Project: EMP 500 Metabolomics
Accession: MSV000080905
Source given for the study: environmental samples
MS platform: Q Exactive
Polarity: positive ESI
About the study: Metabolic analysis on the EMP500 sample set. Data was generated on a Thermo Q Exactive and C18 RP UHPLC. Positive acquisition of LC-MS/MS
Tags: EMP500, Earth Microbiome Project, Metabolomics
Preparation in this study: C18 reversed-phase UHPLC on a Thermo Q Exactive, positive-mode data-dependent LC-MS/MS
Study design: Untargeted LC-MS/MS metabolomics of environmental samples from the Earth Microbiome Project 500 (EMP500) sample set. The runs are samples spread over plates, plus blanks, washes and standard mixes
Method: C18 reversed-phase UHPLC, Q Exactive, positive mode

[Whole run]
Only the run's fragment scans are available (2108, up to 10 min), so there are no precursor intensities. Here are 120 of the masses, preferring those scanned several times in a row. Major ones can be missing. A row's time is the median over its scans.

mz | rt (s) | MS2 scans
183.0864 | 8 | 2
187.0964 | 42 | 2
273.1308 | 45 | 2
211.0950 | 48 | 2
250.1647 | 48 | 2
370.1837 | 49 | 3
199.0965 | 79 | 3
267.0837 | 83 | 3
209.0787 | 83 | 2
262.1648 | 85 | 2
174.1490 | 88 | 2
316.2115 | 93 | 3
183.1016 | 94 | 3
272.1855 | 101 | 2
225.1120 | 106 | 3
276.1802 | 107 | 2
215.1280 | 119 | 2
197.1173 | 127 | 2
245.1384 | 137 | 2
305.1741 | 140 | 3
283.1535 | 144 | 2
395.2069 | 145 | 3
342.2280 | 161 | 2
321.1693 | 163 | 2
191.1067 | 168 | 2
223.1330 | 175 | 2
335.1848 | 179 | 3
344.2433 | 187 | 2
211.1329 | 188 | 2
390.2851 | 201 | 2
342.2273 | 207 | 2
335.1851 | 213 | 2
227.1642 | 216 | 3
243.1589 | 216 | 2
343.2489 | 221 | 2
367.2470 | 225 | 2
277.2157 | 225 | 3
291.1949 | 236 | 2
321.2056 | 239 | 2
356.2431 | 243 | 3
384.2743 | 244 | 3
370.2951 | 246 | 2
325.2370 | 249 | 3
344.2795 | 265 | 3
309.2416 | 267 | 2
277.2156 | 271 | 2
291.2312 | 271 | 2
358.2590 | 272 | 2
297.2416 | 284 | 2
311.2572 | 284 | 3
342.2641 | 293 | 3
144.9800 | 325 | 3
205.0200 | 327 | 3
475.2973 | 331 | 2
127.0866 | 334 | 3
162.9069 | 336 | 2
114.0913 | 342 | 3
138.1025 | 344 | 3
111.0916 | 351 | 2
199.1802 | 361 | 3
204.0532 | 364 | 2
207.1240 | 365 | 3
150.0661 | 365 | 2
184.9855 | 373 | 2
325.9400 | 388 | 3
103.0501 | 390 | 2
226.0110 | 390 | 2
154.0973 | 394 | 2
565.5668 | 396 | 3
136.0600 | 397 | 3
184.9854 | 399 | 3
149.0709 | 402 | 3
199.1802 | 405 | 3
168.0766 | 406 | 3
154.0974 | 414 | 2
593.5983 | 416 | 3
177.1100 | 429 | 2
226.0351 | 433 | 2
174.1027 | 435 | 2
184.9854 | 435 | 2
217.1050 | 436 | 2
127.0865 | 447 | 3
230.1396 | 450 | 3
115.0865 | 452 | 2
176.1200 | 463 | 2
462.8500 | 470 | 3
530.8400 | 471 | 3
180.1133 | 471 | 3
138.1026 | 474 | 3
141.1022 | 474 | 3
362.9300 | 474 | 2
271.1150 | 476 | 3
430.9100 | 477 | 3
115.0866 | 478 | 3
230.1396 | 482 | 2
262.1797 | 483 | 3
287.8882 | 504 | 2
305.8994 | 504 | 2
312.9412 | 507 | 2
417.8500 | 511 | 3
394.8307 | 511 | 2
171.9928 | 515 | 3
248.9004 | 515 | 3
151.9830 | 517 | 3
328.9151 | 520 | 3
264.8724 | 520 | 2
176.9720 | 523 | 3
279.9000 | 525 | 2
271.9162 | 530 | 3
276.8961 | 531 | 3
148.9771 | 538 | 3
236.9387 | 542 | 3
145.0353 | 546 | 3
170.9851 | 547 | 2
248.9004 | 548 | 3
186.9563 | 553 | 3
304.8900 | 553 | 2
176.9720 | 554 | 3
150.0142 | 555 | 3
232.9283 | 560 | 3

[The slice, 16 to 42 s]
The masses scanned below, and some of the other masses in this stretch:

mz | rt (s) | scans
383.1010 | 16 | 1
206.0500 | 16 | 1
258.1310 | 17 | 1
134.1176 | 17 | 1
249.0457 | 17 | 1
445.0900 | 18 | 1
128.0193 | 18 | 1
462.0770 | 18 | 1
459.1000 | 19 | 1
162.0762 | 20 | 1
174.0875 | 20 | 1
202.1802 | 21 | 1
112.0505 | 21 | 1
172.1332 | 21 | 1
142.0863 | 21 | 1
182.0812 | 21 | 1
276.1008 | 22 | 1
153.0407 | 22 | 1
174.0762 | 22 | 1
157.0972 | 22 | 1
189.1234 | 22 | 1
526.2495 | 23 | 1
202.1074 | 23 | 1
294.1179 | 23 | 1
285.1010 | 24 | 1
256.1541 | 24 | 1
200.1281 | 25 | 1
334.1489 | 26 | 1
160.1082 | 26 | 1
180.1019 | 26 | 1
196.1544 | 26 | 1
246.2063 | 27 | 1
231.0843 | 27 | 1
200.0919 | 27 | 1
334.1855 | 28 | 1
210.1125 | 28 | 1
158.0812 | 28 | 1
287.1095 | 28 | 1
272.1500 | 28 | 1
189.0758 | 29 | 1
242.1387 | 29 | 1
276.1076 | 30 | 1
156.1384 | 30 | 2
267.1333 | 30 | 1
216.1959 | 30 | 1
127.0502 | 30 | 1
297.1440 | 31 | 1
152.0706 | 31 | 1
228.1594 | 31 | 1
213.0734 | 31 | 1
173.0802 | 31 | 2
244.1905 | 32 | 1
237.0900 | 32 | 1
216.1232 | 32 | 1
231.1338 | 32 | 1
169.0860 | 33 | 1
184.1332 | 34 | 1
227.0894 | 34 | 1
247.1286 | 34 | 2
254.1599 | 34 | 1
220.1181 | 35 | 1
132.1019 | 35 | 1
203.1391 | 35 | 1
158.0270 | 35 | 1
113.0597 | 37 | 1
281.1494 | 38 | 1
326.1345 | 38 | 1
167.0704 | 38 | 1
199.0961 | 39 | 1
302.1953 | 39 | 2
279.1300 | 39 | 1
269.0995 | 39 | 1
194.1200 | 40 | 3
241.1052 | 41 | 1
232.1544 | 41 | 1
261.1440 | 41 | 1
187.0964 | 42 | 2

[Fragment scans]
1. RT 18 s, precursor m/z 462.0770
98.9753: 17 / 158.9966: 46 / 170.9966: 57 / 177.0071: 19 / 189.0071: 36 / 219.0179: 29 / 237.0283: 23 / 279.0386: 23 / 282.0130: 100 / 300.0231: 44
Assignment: Precursor loses C6H10O5 to 300.0231, C6H12O6 to 282.0130.

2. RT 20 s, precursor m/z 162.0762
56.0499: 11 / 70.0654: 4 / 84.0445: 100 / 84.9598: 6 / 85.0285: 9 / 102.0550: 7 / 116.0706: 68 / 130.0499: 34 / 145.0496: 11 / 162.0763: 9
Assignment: [M+H]+, C6H11NO4, COC(=O)CCC(N)C(=O)O, Glutamic acid gamma methyl ester [level 2].
Peak assignments: m/z 56.0499 C3H6N+; m/z 84.0445 C4H6NO+ (C2H6O3 lost); m/z 85.0285 C4H5O2+ (C2H7NO2 lost); m/z 102.0550 C4H8NO2+ (*CCC(N)C(=O)O); m/z 116.0706 C5H10NO2+ (CH2O2 lost); m/z 130.0499 C5H8NO3+ (CH4O lost); m/z 145.0496 C6H9O4+ (NH3 lost); m/z 162.0763 C6H12NO4+ (precursor)

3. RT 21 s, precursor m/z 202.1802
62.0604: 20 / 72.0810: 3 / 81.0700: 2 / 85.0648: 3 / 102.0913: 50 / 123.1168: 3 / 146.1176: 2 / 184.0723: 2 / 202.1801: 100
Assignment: Putatively 4-Hydroxy-1-(2-hydroxyethyl)-2,2,6,6-tetramethylpiperidine (C11H23NO2, [M+H]+): CC1(C)CC(O)CC(C)(C)N1CCO.
Peak assignments: m/z 62.0604 C2H8NO+; m/z 81.0700 C6H9+; m/z 85.0648 C5H9O+; m/z 102.0913 C5H12NO+; m/z 123.1168 C9H15+; m/z 146.1176 C7H16NO2+ (C4H8 lost); m/z 202.1801 C11H24NO2+ (precursor)

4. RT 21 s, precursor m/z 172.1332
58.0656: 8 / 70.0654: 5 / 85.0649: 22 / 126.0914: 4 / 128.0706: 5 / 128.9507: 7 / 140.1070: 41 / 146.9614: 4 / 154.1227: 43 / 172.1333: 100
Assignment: Ion C9H18NO2+, likely [M+H]+ of C9H17NO2; structure open.
Peak assignments: m/z 58.0656 C3H8N+; m/z 70.0654 C4H8N+; m/z 85.0649 C5H9O+ (C4H9NO lost); m/z 126.0914 C7H12NO+ (C2H6O lost); m/z 128.0706 C6H10NO2+ (C3H8 lost); m/z 140.1070 C8H14NO+ (CH4O lost); m/z 154.1227 C9H16NO+ (H2O lost); m/z 172.1333 C9H18NO2+ (precursor)
Possible structures for C9H17NO2 [M+H]+ (probability): gabapentin, NCC1(CC(=O)O)CCCCC1: 0.17; not listed: 0.83

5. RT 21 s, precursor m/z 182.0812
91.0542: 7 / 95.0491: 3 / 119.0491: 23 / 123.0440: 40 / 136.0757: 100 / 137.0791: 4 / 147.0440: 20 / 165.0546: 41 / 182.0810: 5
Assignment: Level 2: Tyrosine | C9H11NO3 | [M+H]+ | c1cc(CC(N)C(=O)O)ccc1O. Compound class: Organic acids and derivatives / Carboxylic acids and derivatives.
Peak assignments: m/z 91.0542 C7H7+ (C2H5NO3 lost); m/z 95.0491 C6H7O+ (C3H5NO2 lost); m/z 119.0491 C8H7O+ (CH5NO2 lost); m/z 123.0440 C7H7O2+ (C2H5NO lost); m/z 136.0757 C8H10NO+ (CH2O2 lost); m/z 147.0440 C9H7O2+ (H2O + NH3 lost); m/z 165.0546 C9H9O3+ (NH3 lost); m/z 182.0810 C9H12NO3+ (precursor)

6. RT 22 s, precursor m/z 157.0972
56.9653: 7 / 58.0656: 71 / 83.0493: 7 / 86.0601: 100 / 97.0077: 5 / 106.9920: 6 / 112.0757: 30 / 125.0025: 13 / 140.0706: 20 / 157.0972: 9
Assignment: Ion C7H13N2O2+, likely [M+H]+ of C7H12N2O2; structure open.
Peak assignments: m/z 58.0656 C3H8N+ (C4H5NO2 lost); m/z 83.0493 C5H7O+ (C2H6N2O lost); m/z 86.0601 C4H8NO+ (C3H5NO lost); m/z 112.0757 C6H10NO+ (CH3NO lost); m/z 140.0706 C7H10NO2+ (NH3 lost); m/z 157.0972 C7H13N2O2+ (precursor)
Possible structures for C7H12N2O2 [M+H]+ (probability): N-[(2S)-2-aminopropanoyl]-2-methylprop-2-enamide, C=C(C)C(=O)NC(=O)C(C)N: 0.06; 3,3,6-trimethylpiperazine-2,5-dione, CC1NC(=O)C(C)(C)NC1=O: 0.04; not listed: 0.90

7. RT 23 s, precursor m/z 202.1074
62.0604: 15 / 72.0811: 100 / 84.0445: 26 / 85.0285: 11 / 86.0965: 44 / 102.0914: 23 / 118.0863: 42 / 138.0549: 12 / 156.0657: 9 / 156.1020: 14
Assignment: Ion C9H16NO4+, likely [M+H]+ of C9H15NO4; structure open.
Peak assignments: m/z 62.0604 C2H8NO+; m/z 72.0811 C4H10N+; m/z 84.0445 C4H6NO+; m/z 85.0285 C4H5O2+; m/z 86.0965 C5H12N+; m/z 102.0914 C5H12NO+; m/z 118.0863 C5H12NO2+ (C4H4O2 lost); m/z 138.0549 C7H8NO2+; m/z 156.0657 C7H10NO3+ (C2H6O lost); m/z 156.1020 C8H14NO2+ (CH2O2 lost)

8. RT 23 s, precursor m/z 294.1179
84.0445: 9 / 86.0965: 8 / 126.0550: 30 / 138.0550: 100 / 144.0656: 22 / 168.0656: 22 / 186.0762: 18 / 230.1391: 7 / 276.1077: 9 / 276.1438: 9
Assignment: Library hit: N-Acetylmuramic Acid; C11H19NO8; [M+H]+; CC(=O)NC1C(O)OC(CO)C(O)C1OC(C)C(=O)O. Belongs to Organic oxygen compounds > Organooxygen compounds.
Peak assignments: m/z 84.0445 C4H6NO+; m/z 126.0550 C6H8NO2+; m/z 138.0550 C7H8NO2+; m/z 144.0656 C6H10NO3+; m/z 168.0656 C8H10NO3+; m/z 186.0762 C8H12NO4+; m/z 276.1077 C11H18NO7+ (H2O lost)

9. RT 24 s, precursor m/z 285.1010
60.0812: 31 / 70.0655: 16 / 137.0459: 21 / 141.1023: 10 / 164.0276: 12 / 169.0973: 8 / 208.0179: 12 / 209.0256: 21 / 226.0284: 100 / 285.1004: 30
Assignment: Ranked ion formulas (unconfirmed): C11H17N4O3S+ 0.17. Precursor loses C3H9N to 226.0284. Small ions: 70.0655 C4H8N+, 60.0812 C3H10N+. Often a marker: 70.0655 (proline immonium); isomers are possible.

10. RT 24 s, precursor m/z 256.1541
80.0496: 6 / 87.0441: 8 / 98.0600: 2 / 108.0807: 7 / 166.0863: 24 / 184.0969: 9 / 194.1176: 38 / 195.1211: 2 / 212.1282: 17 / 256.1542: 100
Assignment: Composition C13H22NO4+; not identified further.
Peak assignments: m/z 80.0496 C5H6N+; m/z 87.0441 C4H7O2+; m/z 98.0600 C5H8NO+; m/z 108.0807 C7H10N+; m/z 166.0863 C9H12NO2+ (C4H10O2 lost); m/z 184.0969 C9H14NO3+ (C4H8O lost); m/z 194.1176 C11H16NO2+ (C2H6O2 lost); m/z 212.1282 C11H18NO3+ (C2H4O lost); m/z 256.1542 C13H22NO4+ (precursor)

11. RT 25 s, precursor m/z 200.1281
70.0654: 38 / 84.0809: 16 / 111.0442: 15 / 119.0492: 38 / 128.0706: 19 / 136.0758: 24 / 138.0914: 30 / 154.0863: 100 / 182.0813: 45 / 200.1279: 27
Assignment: Ion C10H18NO3+, likely [M+H]+ of C10H17NO3; structure open.
Peak assignments: m/z 70.0654 C4H8N+; m/z 84.0809 C5H10N+; m/z 111.0442 C6H7O2+ (C4H11NO lost); m/z 119.0492 C8H7O+; m/z 128.0706 C6H10NO2+ (C4H8O lost); m/z 136.0758 C8H10NO+; m/z 138.0914 C8H12NO+ (C2H6O2 lost); m/z 154.0863 C8H12NO2+ (C2H6O lost); m/z 200.1279 C10H18NO3+ (precursor)

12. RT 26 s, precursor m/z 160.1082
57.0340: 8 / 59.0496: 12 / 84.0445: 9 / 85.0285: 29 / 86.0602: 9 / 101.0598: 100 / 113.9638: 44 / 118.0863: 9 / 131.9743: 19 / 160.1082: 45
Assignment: Ion C6H14N3O2+, likely [M+H]+ of C6H13N3O2; structure open.
Peak assignments: m/z 57.0340 C3H5O+; m/z 59.0496 C3H7O+; m/z 84.0445 C4H6NO+ (C2H8N2O lost); m/z 85.0285 C4H5O2+ (C2H9N3 lost); m/z 86.0602 C4H8NO+ (C2H6N2O lost); m/z 101.0598 C5H9O2+ (CH5N3 lost); m/z 118.0863 C5H12NO2+ (CH2N2 lost); m/z 160.1082 C6H14N3O2+ (precursor)
Possible structures for C6H13N3O2 [M+H]+ (probability): Guanidinobutyric acid methyl ester, COC(=O)CCCNC(=N)N: 0.35; not listed: 0.65

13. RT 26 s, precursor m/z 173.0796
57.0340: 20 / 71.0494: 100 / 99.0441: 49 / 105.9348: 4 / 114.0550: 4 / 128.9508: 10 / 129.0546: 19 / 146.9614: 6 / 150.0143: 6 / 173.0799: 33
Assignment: Composition C8H13O4+; not identified further.
Peak assignments: m/z 57.0340 C3H5O+; m/z 71.0494 C4H7O+; m/z 99.0441 C5H7O2+ (C3H6O2 lost); m/z 129.0546 C6H9O3+ (C2H4O lost); m/z 173.0799 C8H13O4+ (precursor)
Possible structures for C8H14O5 [M+H-H2O]+ (probability): 2,3-dihydroxypropyl 5-oxopentanoate, O=CCCCC(=O)OCC(O)CO: 0.22; 1,3-dihydroxypropan-2-yl 4-oxopentanoate, CC(=O)CCC(=O)OC(CO)CO: 0.03; not listed: 0.75

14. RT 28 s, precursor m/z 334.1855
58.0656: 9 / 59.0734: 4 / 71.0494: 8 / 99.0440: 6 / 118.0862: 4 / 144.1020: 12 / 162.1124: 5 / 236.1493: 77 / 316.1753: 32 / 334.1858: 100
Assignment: Tentative composition C15H28NO7+. This spectrum alone may not be enough to confirm it.
Peak assignments: m/z 71.0494 C4H7O+; m/z 99.0440 C5H7O2+; m/z 162.1124 C7H16NO3+; m/z 236.1493 C10H22NO5+ (C5H6O2 lost); m/z 316.1753 C15H26NO6+ (H2O lost); m/z 334.1858 C15H28NO7+ (precursor)

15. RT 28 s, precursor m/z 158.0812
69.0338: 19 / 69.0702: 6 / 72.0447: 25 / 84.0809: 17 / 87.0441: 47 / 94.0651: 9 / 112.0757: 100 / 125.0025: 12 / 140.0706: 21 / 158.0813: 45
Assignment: Composition C7H12NO3+; not identified further.
Peak assignments: m/z 69.0338 C4H5O+ (C3H7NO2 lost); m/z 69.0702 C5H9+ (C2H3NO3 lost); m/z 72.0447 C3H6NO+ (C4H6O2 lost); m/z 84.0809 C5H10N+ (C2H2O3 lost); m/z 87.0441 C4H7O2+ (C3H5NO lost); m/z 94.0651 C6H8N+ (CH2O2 + H2O lost); m/z 112.0757 C6H10NO+ (CH2O2 lost); m/z 140.0706 C7H10NO2+ (H2O lost); m/z 158.0813 C7H12NO3+ (precursor)

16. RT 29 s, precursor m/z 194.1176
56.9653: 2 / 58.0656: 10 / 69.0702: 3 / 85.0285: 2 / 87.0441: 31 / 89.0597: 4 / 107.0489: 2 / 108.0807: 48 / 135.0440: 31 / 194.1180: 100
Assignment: Composition C11H16NO2+; not identified further.
Peak assignments: m/z 58.0656 C3H8N+; m/z 69.0702 C5H9+; m/z 87.0441 C4H7O2+; m/z 107.0489 C7H7O+ (C4H9NO lost); m/z 108.0807 C7H10N+ (C4H6O2 lost); m/z 135.0440 C8H7O2+ (C3H9N lost); m/z 194.1180 C11H16NO2+ (precursor)

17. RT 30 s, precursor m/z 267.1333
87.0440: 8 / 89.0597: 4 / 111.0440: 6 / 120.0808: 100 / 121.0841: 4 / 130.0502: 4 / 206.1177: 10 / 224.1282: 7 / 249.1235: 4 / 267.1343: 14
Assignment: Ion C13H19N2O4+, likely [M+H]+ of C13H18N2O4; structure open. Class: Carboxylic acids and derivatives.
Peak assignments: m/z 87.0440 C4H7O2+; m/z 89.0597 C4H9O2+; m/z 111.0440 C6H7O2+; m/z 120.0808 C8H10N+; m/z 130.0502 C5H8NO3+; m/z 206.1177 C12H16NO2+ (CH3NO2 lost); m/z 224.1282 C12H18NO3+ (HNCO lost); m/z 249.1235 C13H17N2O3+ (H2O lost); m/z 267.1343 C13H19N2O4+ (precursor)

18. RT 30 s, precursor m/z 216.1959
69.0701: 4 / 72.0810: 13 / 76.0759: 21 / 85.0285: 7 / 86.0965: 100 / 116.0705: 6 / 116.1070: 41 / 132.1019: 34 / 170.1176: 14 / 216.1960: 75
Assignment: Ion C12H26NO2+, likely [M+H]+ of C12H25NO2; structure open.
Peak assignments: m/z 72.0810 C4H10N+; m/z 76.0759 C3H10NO+; m/z 85.0285 C4H5O2+; m/z 86.0965 C5H12N+; m/z 116.0705 C5H10NO2+; m/z 116.1070 C6H14NO+; m/z 132.1019 C6H14NO2+ (C6H12 lost); m/z 216.1960 C12H26NO2+ (precursor)
Possible structures for C12H25NO2 [M+H]+ (probability): 1-(2-hydroxypropyl)-2,2,6,6-tetramethylpiperidin-4-ol, CC(O)CN1C(C)(C)CC(O)CC1(C)C: 0.08; 4-methyl-2-(3-methylpentan-2-ylamino)pentanoic acid, CCC(C)C(C)NC(CC(C)C)C(=O)O: 0.05; not listed: 0.87

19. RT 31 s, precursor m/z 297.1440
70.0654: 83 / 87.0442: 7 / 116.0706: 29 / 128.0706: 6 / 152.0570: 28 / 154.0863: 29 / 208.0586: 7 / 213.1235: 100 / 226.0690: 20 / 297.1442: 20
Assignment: Ion C14H21N2O5+, likely [M+H]+ of C14H20N2O5; structure open.
Peak assignments: m/z 70.0654 C4H8N+; m/z 87.0442 C4H7O2+; m/z 116.0706 C5H10NO2+; m/z 128.0706 C6H10NO2+; m/z 154.0863 C8H12NO2+; m/z 213.1235 C10H17N2O3+ (C4H4O2 lost); m/z 297.1442 C14H21N2O5+ (precursor)

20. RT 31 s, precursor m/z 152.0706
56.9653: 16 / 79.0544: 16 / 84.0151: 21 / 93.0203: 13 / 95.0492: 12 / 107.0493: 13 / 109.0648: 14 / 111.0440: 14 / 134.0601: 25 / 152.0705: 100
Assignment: Composition C8H10NO2+; not identified further.
Peak assignments: m/z 79.0544 C6H7+ (C2H3NO2 lost); m/z 93.0203 C5H3NO+•; m/z 95.0492 C6H7O+ (C2H3NO lost); m/z 107.0493 C7H7O+ (CH3NO lost); m/z 109.0648 C7H9O+ (HNCO lost); m/z 111.0440 C6H7O2+ (C2H3N lost); m/z 134.0601 C8H8NO+ (H2O lost); m/z 152.0705 C8H10NO2+ (precursor)

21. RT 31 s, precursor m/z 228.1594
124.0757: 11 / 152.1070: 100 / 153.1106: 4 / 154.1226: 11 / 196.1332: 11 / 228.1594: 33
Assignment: Composition C12H22NO3+; not identified further.
Peak assignments: m/z 124.0757 C7H10NO+; m/z 152.1070 C9H14NO+ (C3H8O2 lost); m/z 154.1226 C9H16NO+ (C3H6O2 lost); m/z 196.1332 C11H18NO2+ (CH4O lost); m/z 228.1594 C12H22NO3+ (precursor)

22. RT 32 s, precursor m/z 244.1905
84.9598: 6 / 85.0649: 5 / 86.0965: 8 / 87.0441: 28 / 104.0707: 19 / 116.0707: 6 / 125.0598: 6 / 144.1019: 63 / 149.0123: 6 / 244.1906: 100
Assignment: Ion C13H26NO3+, likely [M+H]+ of C13H25NO3; structure open.
Peak assignments: m/z 85.0649 C5H9O+; m/z 86.0965 C5H12N+; m/z 87.0441 C4H7O2+; m/z 104.0707 C4H10NO2+; m/z 116.0707 C5H10NO2+; m/z 125.0598 C7H9O2+; m/z 144.1019 C7H14NO2+; m/z 244.1906 C13H26NO3+ (precursor)
Possible structures for C13H25NO3 [M+H]+ (probability): CC1(C)CC(O)CC(C)(C)N1CCCC(=O)O: 0.10; not listed: 0.90

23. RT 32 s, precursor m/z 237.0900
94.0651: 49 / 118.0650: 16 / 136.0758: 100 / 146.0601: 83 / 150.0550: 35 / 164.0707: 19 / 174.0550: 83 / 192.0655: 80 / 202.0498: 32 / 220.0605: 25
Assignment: Likely calcium adduct ion: CaC7H19NO5+.

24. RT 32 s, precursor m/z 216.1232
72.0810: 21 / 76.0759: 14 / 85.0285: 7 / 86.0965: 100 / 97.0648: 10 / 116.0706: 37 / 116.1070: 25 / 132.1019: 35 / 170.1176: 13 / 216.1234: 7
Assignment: Ion C10H18NO4+, likely [M+H]+ of C10H17NO4; structure open. Class: Carboxylic acids and derivatives.
Peak assignments: m/z 72.0810 C4H10N+; m/z 76.0759 C3H10NO+; m/z 85.0285 C4H5O2+; m/z 86.0965 C5H12N+; m/z 97.0648 C6H9O+; m/z 116.0706 C5H10NO2+; m/z 116.1070 C6H14NO+; m/z 132.1019 C6H14NO2+ (C4H4O2 lost); m/z 170.1176 C9H16NO2+ (CH2O2 lost); m/z 216.1234 C10H18NO4+ (precursor)
Possible structures for C10H17NO4 [M+H]+ (probability): 4-methyl-2-(4-oxobutanoylamino)pentanoic acid, CC(C)CC(NC(=O)CCC=O)C(=O)O: 0.26; CCC(C)C(NC(=O)CCC=O)C(=O)O (in silico): 0.11; not listed: 0.63

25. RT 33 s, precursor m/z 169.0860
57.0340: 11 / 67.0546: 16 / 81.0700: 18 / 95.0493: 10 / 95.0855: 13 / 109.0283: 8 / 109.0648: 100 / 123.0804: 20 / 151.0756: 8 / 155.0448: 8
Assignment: Composition C9H13O3+; not identified further.
Peak assignments: m/z 57.0340 C3H5O+; m/z 67.0546 C5H7+; m/z 81.0700 C6H9+ (C3H4O3 lost); m/z 95.0493 C6H7O+ (C3H6O2 lost); m/z 95.0855 C7H11+ (C2H2O3 lost); m/z 109.0283 C6H5O2+ (C3H8O lost); m/z 109.0648 C7H9O+ (C2H4O2 lost); m/z 123.0804 C8H11O+ (CH2O2 lost); m/z 151.0756 C9H11O2+ (H2O lost)

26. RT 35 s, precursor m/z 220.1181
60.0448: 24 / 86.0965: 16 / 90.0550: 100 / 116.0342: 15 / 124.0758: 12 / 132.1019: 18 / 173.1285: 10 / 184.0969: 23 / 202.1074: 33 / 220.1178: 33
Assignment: Level 2: pantothenic acid | C9H17NO5 | [M+H]+ | CC(C)(CO)C(O)C(=O)NCCC(=O)O. Belongs to Organooxygen compounds.
Peak assignments: m/z 86.0965 C5H12N+; m/z 90.0550 C3H8NO2+; m/z 116.0342 C4H6NO3+ (*C(=O)NCCC(=O)O); m/z 124.0758 C7H10NO+; m/z 184.0969 C9H14NO3+ (2 H2O lost); m/z 202.1074 C9H16NO4+ (H2O lost); m/z 220.1178 C9H18NO5+ (precursor)

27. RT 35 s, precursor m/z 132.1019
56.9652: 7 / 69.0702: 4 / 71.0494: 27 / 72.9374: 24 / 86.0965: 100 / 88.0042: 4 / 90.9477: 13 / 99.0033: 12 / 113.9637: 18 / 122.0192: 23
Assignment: Composition C6H14NO2+; not identified further. Class: Carboxylic acids and derivatives. Possibly formed in the source.
Peak assignments: m/z 69.0702 C5H9+ (CH5NO2 lost); m/z 71.0494 C4H7O+ (C2H7NO lost); m/z 86.0965 C5H12N+ (CH2O2 lost)

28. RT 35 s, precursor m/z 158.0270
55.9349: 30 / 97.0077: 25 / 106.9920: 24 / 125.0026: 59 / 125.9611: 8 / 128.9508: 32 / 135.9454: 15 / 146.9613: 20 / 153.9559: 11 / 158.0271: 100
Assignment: Tentative composition C6H8NO2S+. Some main peaks are unassigned, so the spectrum may be mixed.

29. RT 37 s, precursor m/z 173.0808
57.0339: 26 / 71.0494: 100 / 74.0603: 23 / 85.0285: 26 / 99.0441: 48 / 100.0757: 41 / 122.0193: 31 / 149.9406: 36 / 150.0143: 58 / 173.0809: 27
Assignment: Composition C8H13O4+; not identified further.
Peak assignments: m/z 57.0339 C3H5O+; m/z 71.0494 C4H7O+; m/z 85.0285 C4H5O2+ (C4H8O2 lost); m/z 99.0441 C5H7O2+ (C3H6O2 lost); m/z 173.0809 C8H13O4+ (precursor)

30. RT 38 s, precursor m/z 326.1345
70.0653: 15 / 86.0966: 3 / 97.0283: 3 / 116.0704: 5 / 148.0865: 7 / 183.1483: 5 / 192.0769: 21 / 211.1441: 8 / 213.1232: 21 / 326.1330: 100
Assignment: Ranked ion formulas (unconfirmed): C14H20N3O6+ 0.34. Small ions: 148.0865 C8H10N3+, 116.0704 C5H10NO2+, 86.0966 C5H12N+, 70.0653 C4H8N+. Often a marker: 70.0653 (proline immonium); isomers are possible.

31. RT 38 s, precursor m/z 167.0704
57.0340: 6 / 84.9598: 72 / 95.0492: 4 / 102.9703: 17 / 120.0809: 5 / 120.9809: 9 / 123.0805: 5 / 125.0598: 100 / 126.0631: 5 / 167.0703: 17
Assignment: Composition C9H11O3+; not identified further.
Peak assignments: m/z 57.0340 C3H5O+; m/z 95.0492 C6H7O+ (C3H4O2 lost); m/z 123.0805 C8H11O+ (CO2 lost); m/z 125.0598 C7H9O2+ (C2H2O lost); m/z 167.0703 C9H11O3+ (precursor)

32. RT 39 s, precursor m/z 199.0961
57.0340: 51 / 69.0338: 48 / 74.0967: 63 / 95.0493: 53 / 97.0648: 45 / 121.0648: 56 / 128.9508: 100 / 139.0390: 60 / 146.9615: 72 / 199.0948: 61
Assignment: Small ions: 69.0338 C4H5O+, 57.0340 C3H5O+.

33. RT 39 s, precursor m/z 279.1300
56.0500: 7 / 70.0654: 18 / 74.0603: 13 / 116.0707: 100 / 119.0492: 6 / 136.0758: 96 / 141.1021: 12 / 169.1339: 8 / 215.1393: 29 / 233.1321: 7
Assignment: Small ions: 116.0707 C5H10NO2+, 74.0603 C3H8NO+, 70.0654 C4H8N+, 56.0500 C3H6N+. Often a marker: 70.0654 (proline immonium); isomers are possible.

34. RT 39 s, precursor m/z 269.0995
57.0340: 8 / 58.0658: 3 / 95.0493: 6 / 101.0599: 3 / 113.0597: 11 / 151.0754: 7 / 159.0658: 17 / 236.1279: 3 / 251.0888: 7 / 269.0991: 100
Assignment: Precursor loses H2O to 251.0888. Small ions: 58.0658 C3H8N+, 57.0340 C3H5O+.

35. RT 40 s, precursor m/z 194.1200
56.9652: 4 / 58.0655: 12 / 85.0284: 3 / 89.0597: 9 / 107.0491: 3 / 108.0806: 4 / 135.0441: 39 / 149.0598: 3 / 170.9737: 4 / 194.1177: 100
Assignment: Ion C11H16NO2+, likely [M+H]+ of C11H15NO2; structure open.
Peak assignments: m/z 58.0655 C3H8N+; m/z 85.0284 C4H5O2+; m/z 107.0491 C7H7O+ (C4H9NO lost); m/z 108.0806 C7H10N+ (C4H6O2 lost); m/z 135.0441 C8H7O2+ (C3H9N lost); m/z 149.0598 C9H9O2+ (C2H7N lost); m/z 194.1177 C11H16NO2+ (precursor)
Possible structures for C11H15NO2 [M+H]+ (probability): Butyl 4-aminobenzoate, CCCCOC(=O)c1ccc(N)cc1: 0.20; pentyl pyridine-4-carboxylate, CCCCCOC(=O)c1ccncc1: 0.04; not listed: 0.76

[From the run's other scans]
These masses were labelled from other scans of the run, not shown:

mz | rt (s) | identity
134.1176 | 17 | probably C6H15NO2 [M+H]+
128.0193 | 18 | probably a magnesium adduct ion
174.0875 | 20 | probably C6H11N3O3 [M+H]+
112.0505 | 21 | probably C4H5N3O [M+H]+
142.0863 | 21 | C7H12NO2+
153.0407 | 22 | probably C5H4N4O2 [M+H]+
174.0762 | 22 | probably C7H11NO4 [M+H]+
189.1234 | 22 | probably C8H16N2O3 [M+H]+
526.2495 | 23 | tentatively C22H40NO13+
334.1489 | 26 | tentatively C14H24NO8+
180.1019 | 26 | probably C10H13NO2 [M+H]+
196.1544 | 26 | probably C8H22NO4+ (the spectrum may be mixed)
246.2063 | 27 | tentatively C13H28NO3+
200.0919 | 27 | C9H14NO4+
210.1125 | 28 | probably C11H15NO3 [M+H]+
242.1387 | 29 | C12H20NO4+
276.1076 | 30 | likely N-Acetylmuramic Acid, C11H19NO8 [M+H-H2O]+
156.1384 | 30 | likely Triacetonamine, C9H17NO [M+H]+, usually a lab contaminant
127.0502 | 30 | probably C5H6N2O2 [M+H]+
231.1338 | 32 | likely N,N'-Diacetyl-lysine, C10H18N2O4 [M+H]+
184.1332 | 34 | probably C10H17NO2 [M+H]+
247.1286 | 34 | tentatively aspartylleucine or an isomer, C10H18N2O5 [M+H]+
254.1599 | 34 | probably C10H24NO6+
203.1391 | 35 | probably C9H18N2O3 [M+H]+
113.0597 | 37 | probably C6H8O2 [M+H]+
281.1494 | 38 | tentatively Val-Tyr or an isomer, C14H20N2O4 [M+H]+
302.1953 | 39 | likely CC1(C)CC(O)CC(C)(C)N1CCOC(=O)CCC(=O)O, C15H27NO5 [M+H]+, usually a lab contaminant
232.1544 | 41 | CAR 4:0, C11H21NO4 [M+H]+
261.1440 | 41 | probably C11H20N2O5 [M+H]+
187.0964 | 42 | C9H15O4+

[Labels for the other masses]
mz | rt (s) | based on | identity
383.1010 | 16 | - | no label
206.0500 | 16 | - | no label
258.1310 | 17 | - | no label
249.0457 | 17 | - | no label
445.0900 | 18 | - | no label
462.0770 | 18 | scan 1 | no label
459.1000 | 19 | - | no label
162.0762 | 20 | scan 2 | putatively Glutamic acid gamma methyl ester, C6H11NO4 [M+H]+
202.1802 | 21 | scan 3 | putatively 4-Hydroxy-1-(2-hydroxyethyl)-2,2,6,6-tetramethylpiperidine, C11H23NO2 [M+H]+, usually a lab contaminant
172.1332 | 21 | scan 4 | probably C9H17NO2 [M+H]+
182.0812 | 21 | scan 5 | putatively Tyrosine, C9H11NO3 [M+H]+
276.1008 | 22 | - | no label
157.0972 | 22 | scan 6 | probably C7H12N2O2 [M+H]+
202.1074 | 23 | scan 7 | probably C9H15NO4 [M+H]+
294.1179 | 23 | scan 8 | putatively N-Acetylmuramic Acid, C11H19NO8 [M+H]+
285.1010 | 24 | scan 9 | no label
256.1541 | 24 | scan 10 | C13H22NO4+
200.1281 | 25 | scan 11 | probably C10H17NO3 [M+H]+
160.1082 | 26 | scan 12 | probably C6H13N3O2 [M+H]+
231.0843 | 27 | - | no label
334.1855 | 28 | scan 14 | tentatively C15H28NO7+
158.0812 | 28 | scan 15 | C7H12NO3+
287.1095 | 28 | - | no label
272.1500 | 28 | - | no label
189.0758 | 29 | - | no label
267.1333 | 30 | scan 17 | probably C13H18N2O4 [M+H]+
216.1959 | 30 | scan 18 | probably C12H25NO2 [M+H]+
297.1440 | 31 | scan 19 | probably C14H20N2O5 [M+H]+
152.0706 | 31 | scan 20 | C8H10NO2+
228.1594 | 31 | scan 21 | C12H22NO3+
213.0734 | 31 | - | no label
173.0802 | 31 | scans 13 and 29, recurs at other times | C8H13O4+ (perhaps background, or a peak's tail)
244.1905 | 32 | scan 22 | probably C13H25NO3 [M+H]+
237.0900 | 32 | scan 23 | probably a calcium adduct ion
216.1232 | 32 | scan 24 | probably C10H17NO4 [M+H]+
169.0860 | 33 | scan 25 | C9H13O3+
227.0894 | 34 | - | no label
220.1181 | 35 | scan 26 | putatively pantothenic acid, C9H17NO5 [M+H]+
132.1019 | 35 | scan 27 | C6H14NO2+
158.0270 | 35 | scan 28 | tentatively C6H8NO2S+ (the spectrum may be mixed)
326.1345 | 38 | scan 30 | no label
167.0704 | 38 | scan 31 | C9H11O3+
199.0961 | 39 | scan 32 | no label
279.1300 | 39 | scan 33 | no label
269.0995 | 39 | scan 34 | no label
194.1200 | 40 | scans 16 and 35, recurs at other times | probably C11H15NO2 [M+H]+ (perhaps background, or a peak's tail)
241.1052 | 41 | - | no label